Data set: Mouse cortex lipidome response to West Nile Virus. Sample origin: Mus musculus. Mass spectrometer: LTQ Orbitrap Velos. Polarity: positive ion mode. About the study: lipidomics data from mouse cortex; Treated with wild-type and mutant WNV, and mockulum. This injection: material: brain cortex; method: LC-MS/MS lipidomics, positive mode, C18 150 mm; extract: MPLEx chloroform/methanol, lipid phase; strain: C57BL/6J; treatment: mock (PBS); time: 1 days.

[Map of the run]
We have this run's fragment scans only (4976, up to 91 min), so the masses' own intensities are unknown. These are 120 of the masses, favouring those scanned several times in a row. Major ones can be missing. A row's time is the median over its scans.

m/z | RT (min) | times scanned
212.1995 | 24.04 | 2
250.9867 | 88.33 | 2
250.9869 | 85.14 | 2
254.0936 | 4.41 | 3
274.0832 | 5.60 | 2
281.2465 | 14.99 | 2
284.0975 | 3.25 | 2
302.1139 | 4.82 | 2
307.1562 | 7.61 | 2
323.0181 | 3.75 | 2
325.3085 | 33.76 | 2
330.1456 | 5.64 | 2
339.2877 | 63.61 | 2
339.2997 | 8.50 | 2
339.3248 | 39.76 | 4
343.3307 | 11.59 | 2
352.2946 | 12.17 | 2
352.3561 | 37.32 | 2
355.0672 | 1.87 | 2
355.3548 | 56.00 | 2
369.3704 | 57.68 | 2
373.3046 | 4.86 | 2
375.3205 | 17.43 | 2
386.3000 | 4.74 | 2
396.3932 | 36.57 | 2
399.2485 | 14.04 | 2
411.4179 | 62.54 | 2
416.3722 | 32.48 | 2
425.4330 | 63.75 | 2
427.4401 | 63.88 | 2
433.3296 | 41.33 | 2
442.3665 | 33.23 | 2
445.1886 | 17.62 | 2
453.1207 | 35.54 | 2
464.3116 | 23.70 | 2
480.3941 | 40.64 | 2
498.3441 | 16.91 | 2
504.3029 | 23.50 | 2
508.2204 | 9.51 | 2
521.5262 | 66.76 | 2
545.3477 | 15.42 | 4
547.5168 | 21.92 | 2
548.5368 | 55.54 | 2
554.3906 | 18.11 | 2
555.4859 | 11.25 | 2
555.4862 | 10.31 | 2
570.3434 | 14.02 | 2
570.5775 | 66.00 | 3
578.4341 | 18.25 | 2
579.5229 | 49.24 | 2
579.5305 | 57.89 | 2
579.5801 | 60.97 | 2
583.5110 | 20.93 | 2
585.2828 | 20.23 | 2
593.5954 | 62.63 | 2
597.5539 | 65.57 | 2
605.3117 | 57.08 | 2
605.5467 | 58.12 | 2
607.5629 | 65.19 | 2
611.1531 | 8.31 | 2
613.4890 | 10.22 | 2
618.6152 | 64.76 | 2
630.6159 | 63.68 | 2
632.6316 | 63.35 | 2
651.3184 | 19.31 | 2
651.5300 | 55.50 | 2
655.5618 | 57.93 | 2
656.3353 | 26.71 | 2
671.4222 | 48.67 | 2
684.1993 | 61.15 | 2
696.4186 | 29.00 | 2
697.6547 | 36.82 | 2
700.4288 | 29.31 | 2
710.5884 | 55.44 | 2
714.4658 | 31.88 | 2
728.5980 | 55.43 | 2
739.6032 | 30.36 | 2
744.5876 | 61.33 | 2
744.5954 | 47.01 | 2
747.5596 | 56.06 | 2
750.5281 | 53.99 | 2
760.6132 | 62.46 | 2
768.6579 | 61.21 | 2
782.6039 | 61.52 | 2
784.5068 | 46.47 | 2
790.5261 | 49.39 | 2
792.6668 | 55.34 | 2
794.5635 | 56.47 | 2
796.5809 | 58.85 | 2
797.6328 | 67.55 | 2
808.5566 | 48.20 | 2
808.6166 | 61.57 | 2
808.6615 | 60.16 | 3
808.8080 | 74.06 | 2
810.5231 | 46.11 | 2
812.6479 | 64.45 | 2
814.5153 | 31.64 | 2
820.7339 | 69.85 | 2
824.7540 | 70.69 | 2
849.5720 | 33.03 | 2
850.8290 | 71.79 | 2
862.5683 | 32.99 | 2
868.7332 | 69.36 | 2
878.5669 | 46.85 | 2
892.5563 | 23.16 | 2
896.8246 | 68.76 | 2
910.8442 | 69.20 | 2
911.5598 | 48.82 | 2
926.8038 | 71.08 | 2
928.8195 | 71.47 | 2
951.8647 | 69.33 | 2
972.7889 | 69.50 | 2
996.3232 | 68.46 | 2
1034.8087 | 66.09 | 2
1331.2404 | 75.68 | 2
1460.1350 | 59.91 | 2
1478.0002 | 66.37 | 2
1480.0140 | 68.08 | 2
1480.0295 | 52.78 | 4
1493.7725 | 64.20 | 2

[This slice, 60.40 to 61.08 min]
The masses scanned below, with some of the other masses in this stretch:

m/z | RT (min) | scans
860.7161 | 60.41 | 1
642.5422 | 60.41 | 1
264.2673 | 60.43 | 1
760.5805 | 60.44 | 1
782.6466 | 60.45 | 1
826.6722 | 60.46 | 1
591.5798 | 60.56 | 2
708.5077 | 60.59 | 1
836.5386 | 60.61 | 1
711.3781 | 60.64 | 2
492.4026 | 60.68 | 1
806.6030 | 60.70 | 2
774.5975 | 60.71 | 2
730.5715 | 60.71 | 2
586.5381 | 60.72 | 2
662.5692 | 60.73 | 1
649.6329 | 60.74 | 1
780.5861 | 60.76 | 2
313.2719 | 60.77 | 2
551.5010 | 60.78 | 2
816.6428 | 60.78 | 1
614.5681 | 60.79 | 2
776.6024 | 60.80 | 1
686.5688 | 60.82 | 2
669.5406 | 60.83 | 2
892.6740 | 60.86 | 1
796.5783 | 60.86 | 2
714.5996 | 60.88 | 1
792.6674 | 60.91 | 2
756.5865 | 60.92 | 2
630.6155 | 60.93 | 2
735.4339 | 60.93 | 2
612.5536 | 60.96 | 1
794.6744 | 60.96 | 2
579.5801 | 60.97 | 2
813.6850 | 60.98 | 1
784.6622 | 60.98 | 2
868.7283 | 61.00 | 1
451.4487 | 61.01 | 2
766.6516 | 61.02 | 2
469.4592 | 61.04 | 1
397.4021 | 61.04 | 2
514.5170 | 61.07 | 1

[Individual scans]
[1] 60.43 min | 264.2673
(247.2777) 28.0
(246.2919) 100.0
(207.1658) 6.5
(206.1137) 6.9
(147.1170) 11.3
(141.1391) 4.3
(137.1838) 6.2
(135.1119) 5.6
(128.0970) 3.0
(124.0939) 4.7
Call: Composition C18H34N+; not identified further. This ion alone may not settle the call.

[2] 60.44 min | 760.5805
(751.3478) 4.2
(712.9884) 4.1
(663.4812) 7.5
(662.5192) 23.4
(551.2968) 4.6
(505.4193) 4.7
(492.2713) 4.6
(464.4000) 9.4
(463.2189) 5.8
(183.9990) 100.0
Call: Ion formula probably C42H83NO8P+.

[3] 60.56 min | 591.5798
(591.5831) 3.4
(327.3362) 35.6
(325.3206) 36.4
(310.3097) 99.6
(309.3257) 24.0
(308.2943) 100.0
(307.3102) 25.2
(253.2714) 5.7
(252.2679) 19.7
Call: [M+H]+ of C38H74N2O2; a weak lead is N-[2-[[(Z)-octadec-9-enoyl]amino]ethyl]octadecanamide, CCCCCCCCC=CCCCCCCCC(=O)NCCNC(=O)CCCCCCCCCCCCCCCCC or something close to it. (p = 0.63). Likely class: Fatty Acyls.
Annotated peaks: 252.2679: C17H34N+; 307.3102: C20H39N2+; 308.2943: C20H38NO+; 309.3257: C20H41N2+; 310.3097: C20H40NO+; 325.3206: C20H41N2O+; 327.3362: C20H43N2O+; 591.5831: precursor

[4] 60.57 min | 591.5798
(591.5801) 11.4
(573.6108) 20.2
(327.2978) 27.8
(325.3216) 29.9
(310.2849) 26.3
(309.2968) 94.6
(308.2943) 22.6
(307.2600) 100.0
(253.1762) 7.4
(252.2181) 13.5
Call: Composition C38H75N2O2+; not identified further. A better scan would help confirm this. Some main peaks are unassigned, so the spectrum may be mixed.

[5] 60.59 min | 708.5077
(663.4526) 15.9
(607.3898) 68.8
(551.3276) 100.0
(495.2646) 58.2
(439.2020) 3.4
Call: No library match. Ranked ion formulas (unconfirmed): C44H71NO4P+, score 0.10. Mass differences fit C2H7N to 663.4526.

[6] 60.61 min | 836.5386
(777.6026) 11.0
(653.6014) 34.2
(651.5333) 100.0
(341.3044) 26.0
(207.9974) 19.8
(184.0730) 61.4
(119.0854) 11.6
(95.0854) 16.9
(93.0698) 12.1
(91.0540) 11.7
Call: C46H79NO10P+; most likely C46H78NO10P as [M+H]+. No structure assigned. (p = 0.96). Likely class: Glycerophospholipids.
Annotated peaks: 91.0540: C7H7+; 93.0698: C7H9+; 95.0854: C7H11+; 119.0854: C9H11+; 184.0730: C5H15NO4P+; 341.3044: C21H41O3+

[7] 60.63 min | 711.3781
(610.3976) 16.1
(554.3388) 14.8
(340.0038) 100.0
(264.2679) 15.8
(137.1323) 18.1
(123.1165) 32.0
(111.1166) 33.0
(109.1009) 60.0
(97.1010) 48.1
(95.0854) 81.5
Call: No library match. No confident formula. Small ions: 137.1323 C10H17+, 123.1165 C9H15+, 111.1166 C8H15+, 109.1009 C8H13+, 97.1010 C7H13+, 95.0854 C7H11+.

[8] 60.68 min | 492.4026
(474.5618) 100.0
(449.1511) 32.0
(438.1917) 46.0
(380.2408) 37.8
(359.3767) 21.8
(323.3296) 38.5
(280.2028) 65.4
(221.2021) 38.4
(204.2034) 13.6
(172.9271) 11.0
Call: Ion formula probably C30H54NO4+. A better scan would help confirm this.

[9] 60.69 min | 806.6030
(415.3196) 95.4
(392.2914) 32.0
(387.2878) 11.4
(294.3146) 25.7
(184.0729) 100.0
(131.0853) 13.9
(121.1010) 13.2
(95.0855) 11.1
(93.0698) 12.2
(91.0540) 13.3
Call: Ion formula probably C47H85NO7P+. (p = 0.69).
Annotated peaks: 91.0540: C7H7+; 93.0698: C7H9+; 95.0855: C7H11+; 121.1010: C9H13+; 131.0853: C10H11+; 184.0729: C5H15NO4P+; 294.3146: C20H40N+; 387.2878: C25H39O3+; 392.2914: C20H43NO4P+; 415.3196: C27H43O3+

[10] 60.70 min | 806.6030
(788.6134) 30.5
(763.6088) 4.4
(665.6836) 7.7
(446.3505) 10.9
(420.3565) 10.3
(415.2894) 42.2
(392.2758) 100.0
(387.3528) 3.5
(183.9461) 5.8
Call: Ion formula probably C47H85NO7P+. A better scan would help confirm this.

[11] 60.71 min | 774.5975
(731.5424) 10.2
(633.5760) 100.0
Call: Lipid: PE 38:1 (C43H84NO8P, [M+H]+).

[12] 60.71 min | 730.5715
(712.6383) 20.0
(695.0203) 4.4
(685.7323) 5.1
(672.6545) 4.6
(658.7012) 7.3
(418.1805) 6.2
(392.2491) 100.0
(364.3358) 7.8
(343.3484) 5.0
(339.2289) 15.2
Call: Ion formula probably C41H81NO7P+. A better scan would help confirm this. (p = 0.88).
Annotated peaks: 339.2289: C16H36O5P+

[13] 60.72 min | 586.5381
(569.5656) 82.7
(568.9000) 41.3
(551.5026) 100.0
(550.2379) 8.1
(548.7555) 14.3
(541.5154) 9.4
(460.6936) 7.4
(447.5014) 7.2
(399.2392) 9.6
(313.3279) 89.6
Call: C35H72NO5+; most likely C35H68O5 as [M+NH4]+. No structure assigned.

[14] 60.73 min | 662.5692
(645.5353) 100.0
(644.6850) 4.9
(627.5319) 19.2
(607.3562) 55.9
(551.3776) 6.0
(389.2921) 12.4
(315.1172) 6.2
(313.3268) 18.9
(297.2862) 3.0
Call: Ion formula probably C41H76NO5+.

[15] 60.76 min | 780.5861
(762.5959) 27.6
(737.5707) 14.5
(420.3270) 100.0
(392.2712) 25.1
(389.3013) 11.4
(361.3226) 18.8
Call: Ion formula probably C45H83NO7P+. A better scan would help confirm this. (p = 0.73).
Annotated peaks: 420.3270: C29H42NO+; 737.5707: C43H80NO6P+•

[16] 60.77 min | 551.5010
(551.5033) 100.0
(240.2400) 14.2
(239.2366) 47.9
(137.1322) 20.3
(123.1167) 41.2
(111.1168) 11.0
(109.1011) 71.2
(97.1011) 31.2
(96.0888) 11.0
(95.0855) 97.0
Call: Composition C35H67O4+; not identified further. (p = 1.00). Likely class: Glycerolipids.
Annotated peaks: 95.0855: C7H11+; 97.1011: C7H13+; 109.1011: C8H13+; 111.1168: C8H15+; 123.1167: C9H15+; 137.1322: C10H17+; 239.2366: C16H31O+; 551.5033: precursor

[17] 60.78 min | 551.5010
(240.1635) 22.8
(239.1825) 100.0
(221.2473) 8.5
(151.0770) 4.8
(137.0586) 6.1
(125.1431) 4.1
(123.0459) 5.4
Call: Composition C35H67O4+; not identified further. A better scan would help confirm this.

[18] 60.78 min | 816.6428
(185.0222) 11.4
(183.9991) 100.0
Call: Ion formula probably C46H91NO8P+.

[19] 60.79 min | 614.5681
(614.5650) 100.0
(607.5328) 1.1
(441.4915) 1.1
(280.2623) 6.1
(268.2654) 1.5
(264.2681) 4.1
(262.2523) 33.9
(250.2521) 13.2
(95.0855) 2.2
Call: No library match. Ranked ion formulas (unconfirmed): C37H76NO5+, score 0.85. Under C37H76NO5+: peaks explained: 280.2623 C18H34NO+, 264.2681 C18H34N+, 262.2523 C18H32N+, 250.2521 C17H32N+, 95.0855 C7H11+.

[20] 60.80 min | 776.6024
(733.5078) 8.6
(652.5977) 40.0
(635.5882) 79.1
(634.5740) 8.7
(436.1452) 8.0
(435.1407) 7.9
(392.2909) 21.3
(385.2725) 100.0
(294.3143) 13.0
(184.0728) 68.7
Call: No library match. No confident formula. Mass differences fit C2H8NO4P to 635.5882.

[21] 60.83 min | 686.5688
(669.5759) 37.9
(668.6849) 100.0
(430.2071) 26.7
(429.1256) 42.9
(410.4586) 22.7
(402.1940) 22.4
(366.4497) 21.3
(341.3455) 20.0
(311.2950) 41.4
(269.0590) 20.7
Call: Composition C43H76NO5+; not identified further. A better scan would help confirm this.

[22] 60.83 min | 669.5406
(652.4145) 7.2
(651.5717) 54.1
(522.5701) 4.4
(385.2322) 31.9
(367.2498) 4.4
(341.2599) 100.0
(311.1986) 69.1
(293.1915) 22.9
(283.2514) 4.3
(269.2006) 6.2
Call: Ion formula probably C43H73O5+. A better scan would help confirm this. Some main peaks are unassigned, so the spectrum may be mixed.

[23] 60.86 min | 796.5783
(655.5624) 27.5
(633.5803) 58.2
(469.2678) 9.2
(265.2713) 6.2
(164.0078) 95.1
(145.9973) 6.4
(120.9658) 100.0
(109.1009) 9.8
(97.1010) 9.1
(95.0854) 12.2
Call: Ion formula probably C43H84NNaO8P+. (p = 0.71).
Annotated peaks: 95.0854: C7H11+; 97.1010: C7H13+; 109.1009: C8H13+; 145.9973: C2H6NNaO3P+; 164.0078: C2H8NNaO4P+; 469.2678: C23H43NaO6P+; 655.5624: C41H76NaO4+

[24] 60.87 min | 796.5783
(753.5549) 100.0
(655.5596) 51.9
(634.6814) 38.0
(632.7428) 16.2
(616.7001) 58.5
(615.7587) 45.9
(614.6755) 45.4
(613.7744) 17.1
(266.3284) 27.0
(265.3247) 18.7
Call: Ion formula probably C43H84NNaO8P+. A better scan would help confirm this. Some main peaks are unassigned, so the spectrum may be mixed.

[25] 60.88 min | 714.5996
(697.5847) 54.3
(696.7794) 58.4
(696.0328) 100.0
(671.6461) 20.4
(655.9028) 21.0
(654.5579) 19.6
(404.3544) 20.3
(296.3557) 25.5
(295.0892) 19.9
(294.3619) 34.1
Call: Ion formula probably C45H80NO5+. A better scan would help confirm this.

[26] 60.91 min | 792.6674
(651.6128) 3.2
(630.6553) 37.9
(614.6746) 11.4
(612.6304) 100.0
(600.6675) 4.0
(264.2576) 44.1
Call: Probably HexCer 42:2;O2, C48H91NO8, as [M+H-H2O]+. (p = 0.77).
Annotated peaks: 612.6304: C39H82NO3+; 630.6553: C43H84NO+

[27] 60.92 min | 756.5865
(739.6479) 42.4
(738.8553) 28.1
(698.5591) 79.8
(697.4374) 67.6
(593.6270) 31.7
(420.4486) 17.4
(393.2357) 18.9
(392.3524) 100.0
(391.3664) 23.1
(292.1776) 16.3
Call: Ion formula probably C43H83NO7P+. A better scan would help confirm this.

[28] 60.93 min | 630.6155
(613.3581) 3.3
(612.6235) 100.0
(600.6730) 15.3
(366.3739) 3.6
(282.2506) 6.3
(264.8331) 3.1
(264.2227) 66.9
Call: Composition C42H80NO2+; not identified further. A better scan would help confirm this. Some main peaks are unassigned, so the spectrum may be mixed.

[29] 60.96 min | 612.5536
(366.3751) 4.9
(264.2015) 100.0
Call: Ion formula probably C37H74NO5+. A better scan would help confirm this. Some main peaks are unassigned, so the spectrum may be mixed.

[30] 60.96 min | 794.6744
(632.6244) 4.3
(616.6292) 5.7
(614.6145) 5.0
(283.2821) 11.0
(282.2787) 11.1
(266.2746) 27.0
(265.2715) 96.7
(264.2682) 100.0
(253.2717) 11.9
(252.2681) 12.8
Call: Composition C48H90NO7+; not identified further. The selected precursor is its M+2 isotope peak.

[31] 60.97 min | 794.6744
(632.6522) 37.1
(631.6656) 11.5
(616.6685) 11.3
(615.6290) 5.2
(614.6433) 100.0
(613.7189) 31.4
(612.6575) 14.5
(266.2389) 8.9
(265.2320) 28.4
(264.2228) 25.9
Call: Ion formula probably C48H90NO7+. The selected precursor is its M+2 isotope peak.

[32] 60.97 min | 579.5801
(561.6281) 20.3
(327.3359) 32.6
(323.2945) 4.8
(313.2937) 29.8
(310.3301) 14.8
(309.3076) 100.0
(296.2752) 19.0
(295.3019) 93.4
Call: Composition C37H75N2O2+; not identified further. A better scan would help confirm this. Some main peaks are unassigned, so the spectrum may be mixed.

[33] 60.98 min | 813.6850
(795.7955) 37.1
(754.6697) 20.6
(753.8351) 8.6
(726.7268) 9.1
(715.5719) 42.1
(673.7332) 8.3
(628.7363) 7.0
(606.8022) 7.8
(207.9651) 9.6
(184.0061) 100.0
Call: C47H94N2O6P+; most likely C47H93N2O6P as [M+H]+. No structure assigned. A better scan would help confirm this. (p = 0.74).
Annotated peaks: 673.7332: C46H93N2+; 715.5719: C40H80N2O6P+ (loss of C7H14)

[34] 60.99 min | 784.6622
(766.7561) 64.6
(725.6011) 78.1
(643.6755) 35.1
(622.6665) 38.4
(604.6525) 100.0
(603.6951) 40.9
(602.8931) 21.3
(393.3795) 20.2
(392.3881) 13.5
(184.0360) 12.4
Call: Ion formula probably C46H90NO8+. A better scan would help confirm this.

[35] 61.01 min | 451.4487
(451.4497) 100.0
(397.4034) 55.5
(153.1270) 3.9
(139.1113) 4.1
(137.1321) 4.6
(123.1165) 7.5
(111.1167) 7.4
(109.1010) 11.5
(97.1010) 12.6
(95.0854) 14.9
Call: Ion formula probably C30H59O2+. This ion alone may not settle the call. (p = 0.53).
Annotated peaks: 95.0854: C7H11+; 97.1010: C7H13+; 109.1010: C8H13+; 111.1167: C8H15+; 123.1165: C9H15+; 137.1321: C10H17+; 139.1113: C9H15O+; 153.1270: C10H17O+; 397.4034: C26H53O2+ (loss of C4H6); 451.4497: precursor

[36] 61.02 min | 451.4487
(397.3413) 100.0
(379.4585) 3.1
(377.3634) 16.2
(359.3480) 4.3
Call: Ion formula probably C30H59O2+. This ion alone may not settle the call. Some main peaks are unassigned, so the spectrum may be mixed.

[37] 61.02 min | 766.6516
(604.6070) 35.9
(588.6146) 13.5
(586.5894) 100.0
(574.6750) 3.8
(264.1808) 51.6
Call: Probably HexCer 40:1;O2, C46H89NO8, as [M+H-H2O]+. (p = 0.80).
Annotated peaks: 264.1808: C12H26NO5+; 586.5894: C40H76NO+

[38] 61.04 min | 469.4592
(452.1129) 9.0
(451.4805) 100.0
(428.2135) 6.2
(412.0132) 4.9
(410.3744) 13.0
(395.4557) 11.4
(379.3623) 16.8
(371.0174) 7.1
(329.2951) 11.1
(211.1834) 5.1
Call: Ion formula probably C30H61O3+. A better scan would help confirm this.

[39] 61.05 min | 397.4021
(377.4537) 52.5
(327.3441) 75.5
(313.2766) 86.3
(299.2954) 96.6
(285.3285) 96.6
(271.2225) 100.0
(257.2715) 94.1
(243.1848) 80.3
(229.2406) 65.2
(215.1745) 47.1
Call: Ion formula probably C26H53O2+. Some main peaks are unassigned, so the spectrum may be mixed.

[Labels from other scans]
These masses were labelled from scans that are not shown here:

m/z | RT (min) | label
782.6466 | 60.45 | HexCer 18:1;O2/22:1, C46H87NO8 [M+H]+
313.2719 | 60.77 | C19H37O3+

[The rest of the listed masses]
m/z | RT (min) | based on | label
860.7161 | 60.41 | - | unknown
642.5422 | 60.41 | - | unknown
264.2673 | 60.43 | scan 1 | probably C18H34N+
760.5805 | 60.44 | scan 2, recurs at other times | tentatively C42H83NO8P+ (perhaps background, or a peak's tail)
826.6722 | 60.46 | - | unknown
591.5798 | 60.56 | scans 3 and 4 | tentatively N-[2-[[(Z)-octadec-9-enoyl]amino]ethyl]octadecanamide or an isomer, C38H74N2O2 [M+H]+, usually a lab contaminant
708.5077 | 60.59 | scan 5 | unknown
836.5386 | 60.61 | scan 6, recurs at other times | probably C46H78NO10P [M+H]+ (perhaps background, or a peak's tail)
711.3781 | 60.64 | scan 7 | unknown
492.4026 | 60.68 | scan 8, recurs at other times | tentatively C30H54NO4+ (perhaps background, or a peak's tail)
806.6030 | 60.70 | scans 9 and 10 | tentatively C47H85NO7P+
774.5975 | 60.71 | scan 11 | PE 38:1, C43H84NO8P [M+H]+
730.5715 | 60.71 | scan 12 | tentatively C41H81NO7P+
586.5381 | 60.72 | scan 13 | probably C35H68O5 [M+NH4]+
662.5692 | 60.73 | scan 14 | tentatively C41H76NO5+
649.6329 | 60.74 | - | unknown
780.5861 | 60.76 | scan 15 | tentatively C45H83NO7P+
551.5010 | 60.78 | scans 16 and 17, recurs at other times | C35H67O4+ (perhaps background, or a peak's tail)
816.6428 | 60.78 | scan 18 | tentatively C46H91NO8P+
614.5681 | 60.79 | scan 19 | unknown
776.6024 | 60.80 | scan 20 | unknown
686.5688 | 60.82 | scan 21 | probably C43H76NO5+
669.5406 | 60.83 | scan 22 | tentatively C43H73O5+ (the spectrum may be mixed)
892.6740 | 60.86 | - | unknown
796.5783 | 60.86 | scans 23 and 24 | tentatively C43H84NNaO8P+
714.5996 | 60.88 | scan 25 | tentatively C45H80NO5+
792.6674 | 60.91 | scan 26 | likely HexCer 42:2;O2, C48H91NO8 [M+H-H2O]+
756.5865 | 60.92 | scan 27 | tentatively C43H83NO7P+
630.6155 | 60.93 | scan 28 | probably C42H80NO2+ (the spectrum may be mixed)
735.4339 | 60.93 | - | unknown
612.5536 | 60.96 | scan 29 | tentatively C37H74NO5+ (the spectrum may be mixed)
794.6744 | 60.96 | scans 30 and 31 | perhaps an isotope peak of C48H90NO7+
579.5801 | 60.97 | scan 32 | probably C37H75N2O2+ (the spectrum may be mixed)
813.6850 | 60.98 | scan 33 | probably C47H93N2O6P [M+H]+
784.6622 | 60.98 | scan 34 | tentatively C46H90NO8+
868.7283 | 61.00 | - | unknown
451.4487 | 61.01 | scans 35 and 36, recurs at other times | tentatively C30H59O2+ (perhaps background, or a peak's tail)
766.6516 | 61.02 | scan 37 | likely HexCer 40:1;O2, C46H89NO8 [M+H-H2O]+
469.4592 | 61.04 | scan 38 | tentatively C30H61O3+
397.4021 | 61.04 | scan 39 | tentatively C26H53O2+ (the spectrum may be mixed)
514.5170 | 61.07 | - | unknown